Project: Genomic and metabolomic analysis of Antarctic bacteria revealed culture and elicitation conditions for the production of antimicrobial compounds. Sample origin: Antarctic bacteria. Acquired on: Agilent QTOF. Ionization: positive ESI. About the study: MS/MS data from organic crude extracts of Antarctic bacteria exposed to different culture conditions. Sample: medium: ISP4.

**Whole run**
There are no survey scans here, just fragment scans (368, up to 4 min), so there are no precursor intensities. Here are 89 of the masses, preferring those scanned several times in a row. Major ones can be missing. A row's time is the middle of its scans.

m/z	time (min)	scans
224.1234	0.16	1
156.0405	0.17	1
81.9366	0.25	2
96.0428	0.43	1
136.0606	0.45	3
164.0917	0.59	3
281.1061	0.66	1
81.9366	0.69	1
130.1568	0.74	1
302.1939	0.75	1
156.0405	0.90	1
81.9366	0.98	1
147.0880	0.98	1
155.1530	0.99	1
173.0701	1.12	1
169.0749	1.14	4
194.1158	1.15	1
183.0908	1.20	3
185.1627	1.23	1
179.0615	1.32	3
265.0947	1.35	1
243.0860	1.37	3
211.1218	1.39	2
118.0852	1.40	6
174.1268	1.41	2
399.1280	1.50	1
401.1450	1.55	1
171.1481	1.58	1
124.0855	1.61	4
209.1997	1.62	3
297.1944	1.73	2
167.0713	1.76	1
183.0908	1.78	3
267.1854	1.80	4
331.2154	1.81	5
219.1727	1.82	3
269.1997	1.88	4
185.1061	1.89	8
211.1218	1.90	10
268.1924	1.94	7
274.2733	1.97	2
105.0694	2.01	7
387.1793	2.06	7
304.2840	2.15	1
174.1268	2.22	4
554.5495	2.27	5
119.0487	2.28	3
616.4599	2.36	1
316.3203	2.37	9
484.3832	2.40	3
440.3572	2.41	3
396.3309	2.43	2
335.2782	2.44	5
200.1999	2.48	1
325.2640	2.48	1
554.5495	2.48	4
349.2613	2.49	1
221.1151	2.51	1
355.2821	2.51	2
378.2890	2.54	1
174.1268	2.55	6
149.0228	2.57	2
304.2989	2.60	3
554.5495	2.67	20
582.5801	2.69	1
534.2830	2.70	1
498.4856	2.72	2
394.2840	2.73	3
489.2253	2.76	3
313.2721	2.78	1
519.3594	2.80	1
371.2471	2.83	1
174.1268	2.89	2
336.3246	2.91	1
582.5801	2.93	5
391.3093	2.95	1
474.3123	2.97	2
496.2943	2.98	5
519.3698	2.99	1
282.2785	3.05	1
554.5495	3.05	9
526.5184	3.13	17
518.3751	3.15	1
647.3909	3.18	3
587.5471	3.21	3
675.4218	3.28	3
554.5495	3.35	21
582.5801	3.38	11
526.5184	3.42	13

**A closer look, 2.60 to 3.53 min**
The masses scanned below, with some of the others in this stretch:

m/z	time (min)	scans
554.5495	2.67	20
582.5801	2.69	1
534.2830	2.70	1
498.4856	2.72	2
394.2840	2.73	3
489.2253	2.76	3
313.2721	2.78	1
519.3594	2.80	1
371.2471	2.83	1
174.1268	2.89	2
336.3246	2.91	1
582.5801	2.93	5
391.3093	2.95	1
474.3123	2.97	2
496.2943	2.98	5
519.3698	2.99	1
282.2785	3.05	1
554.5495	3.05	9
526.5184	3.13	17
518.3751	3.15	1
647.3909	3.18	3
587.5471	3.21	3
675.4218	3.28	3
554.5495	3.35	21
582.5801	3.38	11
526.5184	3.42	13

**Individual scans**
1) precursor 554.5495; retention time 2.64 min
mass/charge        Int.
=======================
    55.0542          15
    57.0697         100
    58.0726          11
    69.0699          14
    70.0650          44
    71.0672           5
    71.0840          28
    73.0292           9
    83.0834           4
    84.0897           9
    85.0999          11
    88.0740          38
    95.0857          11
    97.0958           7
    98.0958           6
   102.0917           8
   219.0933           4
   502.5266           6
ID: Tentative composition C35H72NO3+. Estimated probability 0.88.
Fragment ions:
  m/z 95.0857 C7H11+
  m/z 85.0999 C6H13+
  m/z 73.0292 C3H5O2+
  m/z 71.0840 C5H11+
  m/z 69.0699 C5H9+
  m/z 57.0697 C4H9+
  m/z 55.0542 C4H7+

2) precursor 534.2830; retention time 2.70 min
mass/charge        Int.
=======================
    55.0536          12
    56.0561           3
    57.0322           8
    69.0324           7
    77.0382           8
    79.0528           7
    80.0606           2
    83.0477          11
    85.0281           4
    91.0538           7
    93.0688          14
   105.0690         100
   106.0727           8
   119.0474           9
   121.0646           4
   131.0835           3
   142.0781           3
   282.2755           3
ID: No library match. Formula candidates: C32H40NO6+, score 0.27. Low-mass fragments fit 57.0322 C3H5O+, 55.0536 C4H7+.

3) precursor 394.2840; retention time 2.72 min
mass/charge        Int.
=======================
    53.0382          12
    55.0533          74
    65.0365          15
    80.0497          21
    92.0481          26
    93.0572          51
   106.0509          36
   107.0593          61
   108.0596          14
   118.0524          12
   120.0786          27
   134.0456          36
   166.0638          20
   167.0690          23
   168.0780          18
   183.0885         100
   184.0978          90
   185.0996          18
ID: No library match. Formula: undetermined. Low-mass fragments fit 80.0497 C5H6N+, 55.0533 C4H7+.

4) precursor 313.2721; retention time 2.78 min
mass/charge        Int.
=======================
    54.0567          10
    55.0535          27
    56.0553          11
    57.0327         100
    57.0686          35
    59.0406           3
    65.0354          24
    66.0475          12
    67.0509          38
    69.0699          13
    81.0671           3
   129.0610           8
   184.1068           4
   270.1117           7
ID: Likely formula C19H36O3 ([M+H]+, ion C19H37O3+). A better scan would help confirm this. Estimated probability 0.76.
Fragment ions:
  m/z 69.0699 C5H9+
  m/z 57.0686 C4H9+
  m/z 57.0327 C3H5O+
  m/z 55.0535 C4H7+

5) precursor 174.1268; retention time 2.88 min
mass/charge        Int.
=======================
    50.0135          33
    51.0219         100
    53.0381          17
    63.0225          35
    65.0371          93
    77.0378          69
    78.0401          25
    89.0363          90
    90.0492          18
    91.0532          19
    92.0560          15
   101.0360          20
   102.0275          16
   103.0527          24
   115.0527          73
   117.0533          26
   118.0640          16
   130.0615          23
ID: [M+H]+ of C12H15N; best candidate, uncertain: 2,2,4-Trimethyl-1,2-dihydroquinoline, CC1=CC(C)(C)Nc2ccccc21. Estimated probability 0.54.
Chance of each structure for C12H15N [M+H]+:
  54% 2,2,4-Trimethyl-1,2-dihydroquinoline, CC1=CC(C)(C)Nc2ccccc21
  46% not listed
Fragment ions:
  m/z 118.0640 C8H8N+
  m/z 115.0527 C9H7+
  m/z 103.0527 C8H7+
  m/z 91.0532 C7H7+
  m/z 77.0378 C6H5+
  m/z 65.0371 C5H5+
  m/z 63.0225 C5H3+
  m/z 53.0381 C4H5+
  m/z 51.0219 C4H3+

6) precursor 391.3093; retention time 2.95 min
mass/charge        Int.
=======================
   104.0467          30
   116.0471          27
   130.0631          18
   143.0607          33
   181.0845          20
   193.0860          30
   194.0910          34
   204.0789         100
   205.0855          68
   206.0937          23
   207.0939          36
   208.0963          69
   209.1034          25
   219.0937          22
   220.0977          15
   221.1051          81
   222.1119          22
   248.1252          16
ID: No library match. Formula: undetermined.

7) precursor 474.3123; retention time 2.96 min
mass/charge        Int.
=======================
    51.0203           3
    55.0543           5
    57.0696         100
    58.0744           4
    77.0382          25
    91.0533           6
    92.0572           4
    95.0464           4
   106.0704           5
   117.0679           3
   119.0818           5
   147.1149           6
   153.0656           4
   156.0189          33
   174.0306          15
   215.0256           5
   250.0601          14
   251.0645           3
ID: Tentative composition C28H45NO3P+. Estimated probability 0.79.
Chance of each structure for C28H44NO3P [M+H]+:
  15% CC(C)(C)c1ccc(OP(N)(=O)Oc2ccc(C(C)(C)C)cc2C(C)(C)C)c(C(C)(C)C)c1 (in silico)
  85% not listed
Fragment ions:
  m/z 250.0601 C12H13NO3P+
  m/z 174.0306 C6H9NO3P+
  m/z 147.1149 C11H15+
  m/z 91.0533 C7H7+
  m/z 77.0382 C6H5+
  m/z 57.0696 C4H9+
  m/z 55.0543 C4H7+

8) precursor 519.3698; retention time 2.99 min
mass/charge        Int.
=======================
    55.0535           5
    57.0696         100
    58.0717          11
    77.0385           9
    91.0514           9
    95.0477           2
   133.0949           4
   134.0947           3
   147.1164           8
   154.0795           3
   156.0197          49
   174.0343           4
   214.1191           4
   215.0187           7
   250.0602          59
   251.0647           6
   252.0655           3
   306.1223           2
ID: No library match. Formula: undetermined. Low-mass fragments fit 77.0385 C6H5+, 57.0696 C4H9+.

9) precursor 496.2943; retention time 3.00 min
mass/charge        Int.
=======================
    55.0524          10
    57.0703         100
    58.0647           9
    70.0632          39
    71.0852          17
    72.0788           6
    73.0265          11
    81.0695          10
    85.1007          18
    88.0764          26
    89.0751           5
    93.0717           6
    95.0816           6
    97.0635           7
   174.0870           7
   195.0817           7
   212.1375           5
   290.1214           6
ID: Tentative composition C28H44NNaO3P+. Another ion of the same compound would help confirm this. Estimated probability 0.78.
Fragment ions:
  m/z 85.1007 C6H13+
  m/z 81.0695 C6H9+
  m/z 71.0852 C5H11+
  m/z 58.0647 C3H8N+
  m/z 57.0703 C4H9+
  m/z 55.0524 C4H7+

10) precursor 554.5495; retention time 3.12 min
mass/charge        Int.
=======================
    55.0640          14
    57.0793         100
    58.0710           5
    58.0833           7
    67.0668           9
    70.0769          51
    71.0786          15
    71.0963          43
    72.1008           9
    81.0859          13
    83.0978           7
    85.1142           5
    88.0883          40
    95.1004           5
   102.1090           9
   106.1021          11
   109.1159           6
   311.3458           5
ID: Tentative composition C35H72NO3+. A better scan would help confirm this. Some main peaks are unassigned, so the spectrum may be mixed.

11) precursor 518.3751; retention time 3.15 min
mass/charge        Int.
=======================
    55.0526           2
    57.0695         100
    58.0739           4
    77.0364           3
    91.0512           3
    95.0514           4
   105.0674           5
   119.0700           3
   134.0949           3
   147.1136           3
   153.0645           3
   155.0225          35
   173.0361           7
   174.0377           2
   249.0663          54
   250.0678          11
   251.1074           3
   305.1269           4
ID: Likely formula C31H49O3P ([M+NH4]+, ion C31H53NO3P+). Estimated probability 0.85.
Fragment ions:
  m/z 249.0663 C13H14O3P+
  m/z 173.0361 C7H10O3P+
  m/z 57.0695 C4H9+

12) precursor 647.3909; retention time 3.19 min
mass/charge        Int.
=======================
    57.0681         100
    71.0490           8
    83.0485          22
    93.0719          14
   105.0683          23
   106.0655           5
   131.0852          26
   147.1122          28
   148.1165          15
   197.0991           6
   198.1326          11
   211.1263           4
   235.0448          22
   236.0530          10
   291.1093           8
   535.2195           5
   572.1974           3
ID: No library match. Formula: undetermined. Low-mass fragments fit 131.0852 C10H11+, 106.0655 C7H8N+, 57.0681 C4H9+.

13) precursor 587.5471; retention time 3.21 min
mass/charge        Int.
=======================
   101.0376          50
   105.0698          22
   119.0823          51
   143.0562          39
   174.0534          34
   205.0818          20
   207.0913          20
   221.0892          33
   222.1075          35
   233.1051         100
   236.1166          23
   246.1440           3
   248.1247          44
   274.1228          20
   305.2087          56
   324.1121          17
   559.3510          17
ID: Tentative composition C36H72N2NaO2+. Another ion of the same compound would help confirm this.

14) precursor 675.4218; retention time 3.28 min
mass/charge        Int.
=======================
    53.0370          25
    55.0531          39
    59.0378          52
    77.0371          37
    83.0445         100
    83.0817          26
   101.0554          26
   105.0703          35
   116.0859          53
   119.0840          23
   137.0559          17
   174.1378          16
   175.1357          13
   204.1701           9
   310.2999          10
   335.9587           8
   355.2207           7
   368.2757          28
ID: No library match. Formula: undetermined. Low-mass fragments fit 105.0703 C8H9+, 55.0531 C4H7+.

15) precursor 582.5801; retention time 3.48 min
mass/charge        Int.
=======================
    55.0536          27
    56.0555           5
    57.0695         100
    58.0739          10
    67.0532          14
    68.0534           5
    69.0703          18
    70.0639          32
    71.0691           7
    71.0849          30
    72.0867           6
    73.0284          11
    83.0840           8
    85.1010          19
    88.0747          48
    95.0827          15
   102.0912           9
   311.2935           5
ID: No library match. Formula candidates: C37H76NO3+, score 0.75. The first would be C37H75NO3 as [M+H]+. Assuming C37H76NO3+: fragment formulas: 311.2935 C20H39O2+, 102.0912 C5H12NO+, 88.0747 C4H10NO+, 85.1010 C6H13+, 83.0840 C6H11+, 73.0284 C3H5O2+, 71.0849 C5H11+, 70.0639 C4H8N+, 69.0703 C5H9+, 67.0532 C5H7+, 57.0695 C4H9+, 55.0536 C4H7+.

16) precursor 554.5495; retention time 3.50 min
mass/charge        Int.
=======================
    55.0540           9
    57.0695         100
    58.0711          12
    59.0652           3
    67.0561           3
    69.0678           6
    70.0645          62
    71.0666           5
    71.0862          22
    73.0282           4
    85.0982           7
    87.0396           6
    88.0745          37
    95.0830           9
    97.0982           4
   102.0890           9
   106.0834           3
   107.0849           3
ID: Tentative composition C35H72NO3+. Estimated probability 0.88.
Fragment ions:
  m/z 73.0282 C3H5O2+
  m/z 71.0862 C5H11+
  m/z 57.0695 C4H9+
  m/z 55.0540 C4H7+

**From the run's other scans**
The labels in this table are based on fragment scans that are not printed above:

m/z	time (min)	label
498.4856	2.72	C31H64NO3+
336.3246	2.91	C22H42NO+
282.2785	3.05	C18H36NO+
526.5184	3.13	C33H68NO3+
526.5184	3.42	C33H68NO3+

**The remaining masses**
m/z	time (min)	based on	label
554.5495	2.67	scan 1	tentatively C35H72NO3+
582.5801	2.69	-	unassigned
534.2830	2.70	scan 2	unassigned
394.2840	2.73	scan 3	unassigned
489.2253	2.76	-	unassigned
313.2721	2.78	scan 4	probably C19H36O3 [M+H]+
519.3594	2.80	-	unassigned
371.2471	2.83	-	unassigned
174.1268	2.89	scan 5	tentatively 2,2,4-Trimethyl-1,2-dihydroquinoline, C12H15N [M+H]+, usually a lab contaminant
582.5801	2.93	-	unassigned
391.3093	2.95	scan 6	unassigned
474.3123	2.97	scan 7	tentatively C28H45NO3P+
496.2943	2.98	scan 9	tentatively C28H44NNaO3P+
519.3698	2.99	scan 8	unassigned
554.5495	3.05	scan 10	tentatively C35H72NO3+ (the spectrum may be mixed)
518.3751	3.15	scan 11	probably C31H49O3P [M+NH4]+
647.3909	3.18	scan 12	unassigned
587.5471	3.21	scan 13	tentatively C36H72N2NaO2+
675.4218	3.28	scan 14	unassigned
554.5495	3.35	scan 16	tentatively C35H72NO3+
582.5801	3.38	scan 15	unassigned